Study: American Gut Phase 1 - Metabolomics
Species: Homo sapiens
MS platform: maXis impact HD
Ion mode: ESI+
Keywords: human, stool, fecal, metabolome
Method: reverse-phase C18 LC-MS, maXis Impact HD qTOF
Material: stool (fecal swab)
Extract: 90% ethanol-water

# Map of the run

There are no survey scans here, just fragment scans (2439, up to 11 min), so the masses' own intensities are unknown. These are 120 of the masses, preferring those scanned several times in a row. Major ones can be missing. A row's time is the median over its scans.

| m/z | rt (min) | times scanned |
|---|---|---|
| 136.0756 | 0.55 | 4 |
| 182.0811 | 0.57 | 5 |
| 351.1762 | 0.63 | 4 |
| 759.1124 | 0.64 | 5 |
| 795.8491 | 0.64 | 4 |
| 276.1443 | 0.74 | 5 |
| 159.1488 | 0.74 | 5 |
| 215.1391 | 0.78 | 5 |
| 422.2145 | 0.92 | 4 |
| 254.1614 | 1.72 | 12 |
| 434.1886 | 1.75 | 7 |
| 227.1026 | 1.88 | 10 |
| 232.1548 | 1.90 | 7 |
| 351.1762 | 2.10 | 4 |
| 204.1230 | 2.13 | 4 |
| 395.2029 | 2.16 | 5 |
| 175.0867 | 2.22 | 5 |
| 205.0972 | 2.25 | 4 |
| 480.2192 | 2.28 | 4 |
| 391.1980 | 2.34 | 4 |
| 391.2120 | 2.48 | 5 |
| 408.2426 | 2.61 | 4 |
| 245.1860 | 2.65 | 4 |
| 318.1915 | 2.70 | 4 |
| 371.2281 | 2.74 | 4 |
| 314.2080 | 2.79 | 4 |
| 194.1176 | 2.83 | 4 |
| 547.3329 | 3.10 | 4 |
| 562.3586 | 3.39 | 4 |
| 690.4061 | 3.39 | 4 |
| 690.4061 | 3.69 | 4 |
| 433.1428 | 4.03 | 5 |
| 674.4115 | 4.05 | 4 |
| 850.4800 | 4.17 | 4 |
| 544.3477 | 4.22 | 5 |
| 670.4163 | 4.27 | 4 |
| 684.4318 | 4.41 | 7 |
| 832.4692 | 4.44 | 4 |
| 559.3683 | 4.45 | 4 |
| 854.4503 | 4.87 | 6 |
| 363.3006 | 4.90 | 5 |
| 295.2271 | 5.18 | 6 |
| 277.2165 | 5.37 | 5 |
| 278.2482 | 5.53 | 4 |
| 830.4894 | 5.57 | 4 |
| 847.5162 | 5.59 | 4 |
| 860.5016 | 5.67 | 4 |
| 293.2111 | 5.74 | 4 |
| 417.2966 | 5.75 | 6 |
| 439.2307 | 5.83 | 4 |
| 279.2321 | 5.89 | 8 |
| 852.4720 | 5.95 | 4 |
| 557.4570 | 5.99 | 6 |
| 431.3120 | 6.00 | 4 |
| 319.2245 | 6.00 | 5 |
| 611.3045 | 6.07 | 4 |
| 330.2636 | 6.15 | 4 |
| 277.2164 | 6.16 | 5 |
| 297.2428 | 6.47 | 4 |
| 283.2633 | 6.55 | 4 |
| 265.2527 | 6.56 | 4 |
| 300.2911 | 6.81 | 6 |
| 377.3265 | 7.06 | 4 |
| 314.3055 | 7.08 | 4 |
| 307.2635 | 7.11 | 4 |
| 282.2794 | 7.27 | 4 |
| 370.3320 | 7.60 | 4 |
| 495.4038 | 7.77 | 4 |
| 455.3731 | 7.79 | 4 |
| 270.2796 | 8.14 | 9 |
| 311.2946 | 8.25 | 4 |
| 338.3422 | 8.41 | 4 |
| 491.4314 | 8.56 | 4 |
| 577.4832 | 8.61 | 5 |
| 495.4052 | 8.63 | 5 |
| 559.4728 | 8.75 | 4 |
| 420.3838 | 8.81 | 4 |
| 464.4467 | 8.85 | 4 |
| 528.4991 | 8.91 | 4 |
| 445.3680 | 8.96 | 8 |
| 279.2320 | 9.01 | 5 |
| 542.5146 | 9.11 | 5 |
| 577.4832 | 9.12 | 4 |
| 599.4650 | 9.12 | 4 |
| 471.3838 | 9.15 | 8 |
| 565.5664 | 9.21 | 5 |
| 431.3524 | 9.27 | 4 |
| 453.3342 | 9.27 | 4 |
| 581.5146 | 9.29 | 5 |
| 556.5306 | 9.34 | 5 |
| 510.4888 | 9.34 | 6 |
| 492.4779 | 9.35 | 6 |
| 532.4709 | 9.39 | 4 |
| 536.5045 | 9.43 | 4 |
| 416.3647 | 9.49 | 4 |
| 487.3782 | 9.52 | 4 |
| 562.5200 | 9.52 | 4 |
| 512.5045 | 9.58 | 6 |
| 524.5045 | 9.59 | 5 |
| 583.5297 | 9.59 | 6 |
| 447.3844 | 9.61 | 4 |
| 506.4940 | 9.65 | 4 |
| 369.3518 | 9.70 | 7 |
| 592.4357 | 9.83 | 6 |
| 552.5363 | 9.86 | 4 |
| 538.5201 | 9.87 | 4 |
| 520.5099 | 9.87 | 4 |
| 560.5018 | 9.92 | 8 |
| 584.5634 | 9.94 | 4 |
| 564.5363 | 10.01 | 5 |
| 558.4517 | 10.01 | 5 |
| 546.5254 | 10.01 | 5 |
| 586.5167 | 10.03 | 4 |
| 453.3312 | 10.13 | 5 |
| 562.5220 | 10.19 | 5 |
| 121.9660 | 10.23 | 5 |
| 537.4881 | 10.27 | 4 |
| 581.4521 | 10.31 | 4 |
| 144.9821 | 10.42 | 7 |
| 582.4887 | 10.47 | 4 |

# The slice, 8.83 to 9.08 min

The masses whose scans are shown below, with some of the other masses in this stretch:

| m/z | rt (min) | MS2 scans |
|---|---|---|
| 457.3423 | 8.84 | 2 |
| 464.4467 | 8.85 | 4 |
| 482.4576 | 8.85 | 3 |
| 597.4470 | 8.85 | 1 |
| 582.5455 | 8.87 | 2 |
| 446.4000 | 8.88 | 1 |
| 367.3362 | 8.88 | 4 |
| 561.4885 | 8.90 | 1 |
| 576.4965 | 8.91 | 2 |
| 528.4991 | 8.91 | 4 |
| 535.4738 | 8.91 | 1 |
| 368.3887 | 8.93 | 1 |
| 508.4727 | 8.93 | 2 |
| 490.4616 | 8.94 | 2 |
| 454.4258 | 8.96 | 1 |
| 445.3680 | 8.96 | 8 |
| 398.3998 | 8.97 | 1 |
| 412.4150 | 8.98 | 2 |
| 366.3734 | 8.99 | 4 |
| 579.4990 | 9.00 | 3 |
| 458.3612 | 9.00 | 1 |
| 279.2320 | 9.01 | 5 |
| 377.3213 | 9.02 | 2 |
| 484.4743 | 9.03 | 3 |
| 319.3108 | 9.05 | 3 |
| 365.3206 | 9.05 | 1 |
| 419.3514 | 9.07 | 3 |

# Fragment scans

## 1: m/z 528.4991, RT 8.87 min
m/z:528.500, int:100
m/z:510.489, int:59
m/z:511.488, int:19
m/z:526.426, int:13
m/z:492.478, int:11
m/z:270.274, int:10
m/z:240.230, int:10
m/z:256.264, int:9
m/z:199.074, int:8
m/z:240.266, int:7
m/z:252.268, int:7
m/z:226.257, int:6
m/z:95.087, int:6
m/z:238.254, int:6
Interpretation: The ion is C32H66NO4+.

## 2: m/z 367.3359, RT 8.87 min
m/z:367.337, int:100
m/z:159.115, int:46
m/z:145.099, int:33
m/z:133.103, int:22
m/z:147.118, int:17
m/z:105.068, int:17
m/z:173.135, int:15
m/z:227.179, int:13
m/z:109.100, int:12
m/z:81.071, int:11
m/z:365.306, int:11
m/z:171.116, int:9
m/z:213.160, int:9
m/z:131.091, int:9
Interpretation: The ion is C27H43+.

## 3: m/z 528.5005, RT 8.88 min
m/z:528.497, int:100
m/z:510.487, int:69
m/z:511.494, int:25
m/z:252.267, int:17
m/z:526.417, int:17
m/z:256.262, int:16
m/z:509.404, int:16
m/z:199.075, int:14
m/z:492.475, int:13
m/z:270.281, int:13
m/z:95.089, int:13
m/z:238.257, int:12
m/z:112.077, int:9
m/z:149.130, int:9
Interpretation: Best ion formula, uncertain: C32H66NO4+.

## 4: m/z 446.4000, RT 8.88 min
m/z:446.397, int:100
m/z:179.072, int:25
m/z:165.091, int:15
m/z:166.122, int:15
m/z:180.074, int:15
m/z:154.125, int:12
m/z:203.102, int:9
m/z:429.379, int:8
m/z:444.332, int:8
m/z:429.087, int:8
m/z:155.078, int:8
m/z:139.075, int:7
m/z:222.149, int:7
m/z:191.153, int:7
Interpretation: Best ion formula, uncertain: C29H52NO2+.

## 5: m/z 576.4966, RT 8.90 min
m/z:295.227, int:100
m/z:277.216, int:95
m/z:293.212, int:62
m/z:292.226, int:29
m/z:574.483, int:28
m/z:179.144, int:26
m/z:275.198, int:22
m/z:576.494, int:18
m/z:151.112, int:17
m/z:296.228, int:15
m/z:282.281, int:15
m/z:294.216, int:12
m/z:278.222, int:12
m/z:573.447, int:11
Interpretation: By mass alone: 151.112 C10H15O+.

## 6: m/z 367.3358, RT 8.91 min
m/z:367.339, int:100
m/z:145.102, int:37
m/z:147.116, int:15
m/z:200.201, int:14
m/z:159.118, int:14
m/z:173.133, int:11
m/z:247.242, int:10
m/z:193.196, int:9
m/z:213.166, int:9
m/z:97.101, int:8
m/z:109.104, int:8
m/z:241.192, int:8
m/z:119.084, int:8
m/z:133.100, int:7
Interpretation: By mass alone: 147.116 C11H15+, 145.102 C11H13+, 133.100 C10H13+, 97.101 C7H13+.

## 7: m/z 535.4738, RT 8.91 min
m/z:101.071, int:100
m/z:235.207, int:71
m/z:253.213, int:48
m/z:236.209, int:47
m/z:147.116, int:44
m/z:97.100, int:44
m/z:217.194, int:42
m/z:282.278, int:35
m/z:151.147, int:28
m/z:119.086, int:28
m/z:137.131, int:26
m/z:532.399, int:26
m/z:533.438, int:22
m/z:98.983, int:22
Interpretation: Best ion formula, uncertain: C34H63O4+. A better scan would help confirm this. Much of the strong signal is not assigned to this ion.

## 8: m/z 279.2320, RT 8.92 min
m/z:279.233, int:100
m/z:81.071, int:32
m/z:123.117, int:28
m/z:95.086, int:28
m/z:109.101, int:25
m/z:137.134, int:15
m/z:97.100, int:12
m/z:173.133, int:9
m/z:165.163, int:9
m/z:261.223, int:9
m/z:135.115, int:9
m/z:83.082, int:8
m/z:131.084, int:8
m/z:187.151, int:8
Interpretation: By mass alone: 165.163 C12H21+, 123.117 C9H15+, 109.101 C8H13+.

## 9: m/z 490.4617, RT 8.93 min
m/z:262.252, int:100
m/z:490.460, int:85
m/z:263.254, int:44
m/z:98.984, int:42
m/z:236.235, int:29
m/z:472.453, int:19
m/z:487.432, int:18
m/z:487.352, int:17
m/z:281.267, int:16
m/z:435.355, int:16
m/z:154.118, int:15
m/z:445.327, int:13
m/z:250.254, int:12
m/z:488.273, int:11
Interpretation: C32H60NO2+; most likely C32H61NO3 as [M+H-H2O]+. No structure assigned.

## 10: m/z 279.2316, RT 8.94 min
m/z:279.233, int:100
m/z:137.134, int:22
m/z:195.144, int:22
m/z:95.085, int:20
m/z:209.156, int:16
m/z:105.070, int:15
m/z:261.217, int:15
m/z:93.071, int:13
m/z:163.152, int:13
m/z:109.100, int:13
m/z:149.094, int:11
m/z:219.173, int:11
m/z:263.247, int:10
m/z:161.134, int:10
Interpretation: By mass alone: 105.070 C8H9+, 95.085 C7H11+.

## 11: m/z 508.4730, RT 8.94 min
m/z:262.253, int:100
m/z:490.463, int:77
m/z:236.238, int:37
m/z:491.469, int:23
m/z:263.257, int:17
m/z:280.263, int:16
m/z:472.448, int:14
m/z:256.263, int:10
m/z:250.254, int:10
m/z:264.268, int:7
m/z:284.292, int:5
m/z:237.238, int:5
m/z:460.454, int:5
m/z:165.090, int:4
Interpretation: Elutes with scan 9, and the two masses fit one molecule, C32H61NO3, as [M+H-H2O]+ there and [M+H]+ here. That would make the ion C32H62NO3+.

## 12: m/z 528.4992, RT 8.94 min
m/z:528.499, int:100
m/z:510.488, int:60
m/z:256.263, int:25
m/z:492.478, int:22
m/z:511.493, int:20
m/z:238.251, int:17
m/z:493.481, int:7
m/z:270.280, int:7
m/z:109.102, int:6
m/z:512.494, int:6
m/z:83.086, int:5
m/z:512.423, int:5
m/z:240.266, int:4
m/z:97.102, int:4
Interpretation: C32H66NO4+; most likely C32H65NO4 as [M+H]+. No structure assigned. Estimated probability 0.93. Class: Sphingolipids.
Fragment ions:
- 83.086 = C6H11+
- 97.102 = C7H13+
- 109.102 = C8H13+
- 256.263 = C16H34NO+
- 492.478 = C32H62NO2+ loss of 2 H2O
- 510.488 = C32H64NO3+ loss of H2O
- 528.499 = C32H66NO4+ precursor

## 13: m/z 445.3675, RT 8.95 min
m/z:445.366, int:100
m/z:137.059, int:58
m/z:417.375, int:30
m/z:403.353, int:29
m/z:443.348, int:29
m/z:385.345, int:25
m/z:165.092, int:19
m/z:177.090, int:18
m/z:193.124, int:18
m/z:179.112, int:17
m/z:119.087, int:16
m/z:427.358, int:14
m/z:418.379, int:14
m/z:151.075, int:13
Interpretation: Best ion formula, uncertain: C29H49O3+.

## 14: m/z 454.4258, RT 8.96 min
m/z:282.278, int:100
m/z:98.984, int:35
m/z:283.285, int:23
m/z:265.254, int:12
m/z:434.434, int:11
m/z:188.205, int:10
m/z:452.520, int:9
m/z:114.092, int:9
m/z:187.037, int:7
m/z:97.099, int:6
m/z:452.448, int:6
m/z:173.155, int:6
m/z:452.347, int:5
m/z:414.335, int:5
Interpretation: The ion is C28H56NO3+. Estimated probability 0.94.
Fragment ions:
- 282.278 = C18H36NO+
Possible structures for C28H55NO3 [M+H]+ (probability):
- 6-(docosanoylamino)hexanoic acid, CCCCCCCCCCCCCCCCCCCCCC(=O)NCCCCCC(=O)O, p=15%
- 12-(hexadecanoylamino)dodecanoic acid, CCCCCCCCCCCCCCCC(=O)NCCCCCCCCCCCC(=O)O, p=6%
- something else, p=79%

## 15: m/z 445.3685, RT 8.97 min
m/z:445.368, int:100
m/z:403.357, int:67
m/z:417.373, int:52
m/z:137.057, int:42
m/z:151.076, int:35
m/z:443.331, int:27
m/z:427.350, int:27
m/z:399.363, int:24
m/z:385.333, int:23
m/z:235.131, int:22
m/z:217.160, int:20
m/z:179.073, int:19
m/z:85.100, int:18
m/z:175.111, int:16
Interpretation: Best ion formula, uncertain: C29H49O3+.

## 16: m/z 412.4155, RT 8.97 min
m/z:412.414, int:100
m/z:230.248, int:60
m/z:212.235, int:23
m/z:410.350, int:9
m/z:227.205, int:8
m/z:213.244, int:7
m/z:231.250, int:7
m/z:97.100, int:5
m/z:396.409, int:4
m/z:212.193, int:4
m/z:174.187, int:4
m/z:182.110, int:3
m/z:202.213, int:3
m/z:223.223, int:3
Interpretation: Best ion formula, uncertain: C26H54NO2+. Estimated probability 0.70.
Fragment ions:
- 230.248 = C14H32NO+
- 412.414 = C26H54NO2+ precursor

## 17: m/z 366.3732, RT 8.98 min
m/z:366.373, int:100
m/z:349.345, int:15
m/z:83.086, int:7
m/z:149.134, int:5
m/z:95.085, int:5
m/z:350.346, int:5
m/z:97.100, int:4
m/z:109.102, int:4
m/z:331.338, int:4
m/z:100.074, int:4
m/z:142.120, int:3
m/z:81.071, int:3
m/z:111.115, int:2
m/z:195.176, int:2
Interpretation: The ion is C24H48NO+.

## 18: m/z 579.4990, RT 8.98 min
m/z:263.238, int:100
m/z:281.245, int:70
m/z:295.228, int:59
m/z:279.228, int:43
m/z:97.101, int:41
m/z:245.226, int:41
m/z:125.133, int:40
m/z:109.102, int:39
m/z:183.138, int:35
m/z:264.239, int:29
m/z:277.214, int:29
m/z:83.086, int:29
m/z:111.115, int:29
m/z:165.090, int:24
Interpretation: Best ion formula, uncertain: C36H67O5+.

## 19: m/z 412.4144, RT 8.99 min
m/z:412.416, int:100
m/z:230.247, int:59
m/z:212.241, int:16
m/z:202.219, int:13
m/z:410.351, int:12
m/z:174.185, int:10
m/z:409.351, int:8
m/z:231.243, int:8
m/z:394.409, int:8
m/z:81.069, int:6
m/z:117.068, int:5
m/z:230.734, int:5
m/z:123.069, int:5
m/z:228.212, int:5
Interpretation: Best ion formula, uncertain: C26H54NO2+. Estimated probability 0.90.
Fragment ions:
- 81.069 = C6H9+
- 174.185 = C10H24NO+
- 230.247 = C14H32NO+
- 412.416 = C26H54NO2+ precursor

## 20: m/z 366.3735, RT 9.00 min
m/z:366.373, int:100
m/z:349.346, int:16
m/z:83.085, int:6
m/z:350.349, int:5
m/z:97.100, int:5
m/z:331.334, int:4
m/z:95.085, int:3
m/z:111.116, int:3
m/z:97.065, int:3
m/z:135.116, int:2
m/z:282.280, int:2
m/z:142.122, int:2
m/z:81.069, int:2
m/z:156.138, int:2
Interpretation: A weak lead: FA 24:1 amide, C24H47NO, [M+H]+. Estimated probability 0.61.
Fragment ions:
- 81.069 = C6H9+
- 83.085 = C6H11+
- 95.085 = C7H11+
- 97.065 = C6H9O+
- 97.100 = C7H13+
- 111.116 = C8H15+
- 135.116 = C10H15+
- 142.122 = C8H16NO+
- 156.138 = C9H18NO+
- 282.280 = C18H36NO+ loss of C6H12
- 331.334 = C24H43+ loss of H2O + NH3
- 349.346 = C24H45O+ loss of NH3
- 366.373 = C24H48NO+ precursor

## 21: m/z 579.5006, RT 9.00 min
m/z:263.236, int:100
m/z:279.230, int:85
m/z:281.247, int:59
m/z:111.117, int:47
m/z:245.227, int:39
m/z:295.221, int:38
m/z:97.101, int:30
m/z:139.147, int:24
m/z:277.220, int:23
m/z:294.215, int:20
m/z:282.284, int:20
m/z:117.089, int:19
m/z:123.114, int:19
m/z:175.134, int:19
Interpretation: Best ion formula, uncertain: C36H67O5+. A better scan would help confirm this.

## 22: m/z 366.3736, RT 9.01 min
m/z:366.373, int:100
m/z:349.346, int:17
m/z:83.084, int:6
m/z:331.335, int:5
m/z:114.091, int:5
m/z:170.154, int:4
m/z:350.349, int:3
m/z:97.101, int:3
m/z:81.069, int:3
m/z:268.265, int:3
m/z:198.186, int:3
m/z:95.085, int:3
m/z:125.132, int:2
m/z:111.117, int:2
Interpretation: A weak lead: FA 24:1 amide, C24H47NO, [M+H]+. Estimated probability 0.69.
Fragment ions:
- 81.069 = C6H9+
- 83.084 = C6H11+
- 95.085 = C7H11+
- 97.101 = C7H13+
- 111.117 = C8H15+
- 114.091 = C6H12NO+
- 125.132 = C9H17+
- 170.154 = C10H20NO+
- 331.335 = C24H43+ loss of H2O + NH3
- 349.346 = C24H45O+ loss of NH3
- 366.373 = C24H48NO+ precursor

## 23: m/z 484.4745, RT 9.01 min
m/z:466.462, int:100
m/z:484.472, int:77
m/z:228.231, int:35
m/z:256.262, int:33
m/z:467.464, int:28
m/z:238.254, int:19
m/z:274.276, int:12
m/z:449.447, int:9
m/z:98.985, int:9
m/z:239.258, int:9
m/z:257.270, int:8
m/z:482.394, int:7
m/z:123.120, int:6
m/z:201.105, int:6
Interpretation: C30H62NO3+; most likely C30H61NO3 as [M+H]+. No structure assigned. A better scan would help confirm this. Estimated probability 0.85.
Fragment ions:
- 228.231 = C14H30NO+
- 256.262 = C16H34NO+
- 466.462 = C30H60NO2+ loss of H2O
- 484.472 = C30H62NO3+ precursor

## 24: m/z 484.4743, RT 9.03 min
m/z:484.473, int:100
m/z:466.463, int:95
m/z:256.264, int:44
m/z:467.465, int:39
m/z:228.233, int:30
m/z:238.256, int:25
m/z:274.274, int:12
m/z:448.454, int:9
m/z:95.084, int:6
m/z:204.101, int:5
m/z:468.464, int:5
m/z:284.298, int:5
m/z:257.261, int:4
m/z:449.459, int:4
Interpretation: C30H62NO3+; most likely C30H61NO3 as [M+H]+. No structure assigned. A better scan would help confirm this. Estimated probability 0.86.
Fragment ions:
- 228.233 = C14H30NO+
- 256.264 = C16H34NO+
- 274.274 = C16H36NO2+
- 466.463 = C30H60NO2+ loss of H2O
- 484.473 = C30H62NO3+ precursor

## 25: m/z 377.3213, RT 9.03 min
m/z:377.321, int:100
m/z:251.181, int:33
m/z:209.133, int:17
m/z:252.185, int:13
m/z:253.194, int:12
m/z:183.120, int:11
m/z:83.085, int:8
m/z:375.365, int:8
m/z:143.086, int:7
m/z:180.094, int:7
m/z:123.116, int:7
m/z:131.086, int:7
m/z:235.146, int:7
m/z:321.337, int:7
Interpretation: The ion is C28H41+. A better scan would help confirm this.

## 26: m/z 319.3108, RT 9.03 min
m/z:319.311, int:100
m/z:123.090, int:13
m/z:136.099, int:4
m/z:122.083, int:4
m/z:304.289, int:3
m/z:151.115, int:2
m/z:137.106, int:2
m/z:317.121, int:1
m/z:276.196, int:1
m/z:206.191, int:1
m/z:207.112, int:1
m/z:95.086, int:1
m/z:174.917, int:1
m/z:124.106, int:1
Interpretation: Best ion formula, uncertain: C21H39N2+. A better scan would help confirm this.

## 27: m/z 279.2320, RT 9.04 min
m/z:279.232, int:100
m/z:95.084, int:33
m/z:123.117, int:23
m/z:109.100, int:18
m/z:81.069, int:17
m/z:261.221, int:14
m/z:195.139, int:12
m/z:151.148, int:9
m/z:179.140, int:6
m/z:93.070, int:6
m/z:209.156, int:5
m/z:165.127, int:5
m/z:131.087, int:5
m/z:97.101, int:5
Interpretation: The ion is C18H31O2+. A better scan would help confirm this. Estimated probability 0.98.
Fragment ions:
- 81.069 = C6H9+
- 93.070 = C7H9+
- 97.101 = C7H13+
- 109.100 = C8H13+
- 123.117 = C9H15+
- 151.148 = C11H19+
- 165.127 = C11H17O+
- 261.221 = C18H29O+ loss of H2O
- 279.232 = C18H31O2+ precursor

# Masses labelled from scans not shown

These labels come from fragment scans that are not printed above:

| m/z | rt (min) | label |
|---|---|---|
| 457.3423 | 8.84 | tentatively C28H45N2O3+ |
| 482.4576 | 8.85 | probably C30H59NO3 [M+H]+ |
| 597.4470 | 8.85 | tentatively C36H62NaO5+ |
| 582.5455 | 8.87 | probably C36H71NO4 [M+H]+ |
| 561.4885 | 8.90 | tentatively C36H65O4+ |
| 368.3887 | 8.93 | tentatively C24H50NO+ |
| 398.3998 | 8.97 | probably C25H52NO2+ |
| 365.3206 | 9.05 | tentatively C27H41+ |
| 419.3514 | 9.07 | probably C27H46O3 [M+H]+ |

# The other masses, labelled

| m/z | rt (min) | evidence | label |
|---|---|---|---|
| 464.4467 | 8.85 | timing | probably [M+H-H2O]+ of the molecule that gives 482.4576 (C30H59NO3) |
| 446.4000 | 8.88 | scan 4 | tentatively C29H52NO2+ |
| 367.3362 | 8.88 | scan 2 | probably C27H43+ |
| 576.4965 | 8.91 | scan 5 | no label |
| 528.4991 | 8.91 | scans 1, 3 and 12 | probably C32H65NO4 [M+H]+ |
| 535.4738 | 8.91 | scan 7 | tentatively C34H63O4+ (the spectrum may be mixed) |
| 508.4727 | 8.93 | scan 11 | probably C32H62NO3+ |
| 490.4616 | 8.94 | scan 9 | probably C32H61NO3 [M+H-H2O]+ |
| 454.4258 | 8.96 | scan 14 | C28H56NO3+ |
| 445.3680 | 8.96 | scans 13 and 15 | tentatively C29H49O3+ |
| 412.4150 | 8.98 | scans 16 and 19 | tentatively C26H54NO2+ |
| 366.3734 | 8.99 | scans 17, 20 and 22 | tentatively FA 24:1 amide, C24H47NO [M+H]+, usually a lab contaminant |
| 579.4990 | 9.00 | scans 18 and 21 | tentatively C36H67O5+ |
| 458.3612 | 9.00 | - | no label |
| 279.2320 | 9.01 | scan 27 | probably C18H31O2+ |
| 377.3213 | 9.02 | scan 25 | probably C28H41+ |
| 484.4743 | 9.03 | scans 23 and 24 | probably C30H61NO3 [M+H]+ |
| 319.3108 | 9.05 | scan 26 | tentatively C21H39N2+ |

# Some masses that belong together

- At 8.85 min, 2 masses probably come from one molecule, C30H59NO3: 482.4576 [M+H]+ and 464.4467 [M+H-H2O]+.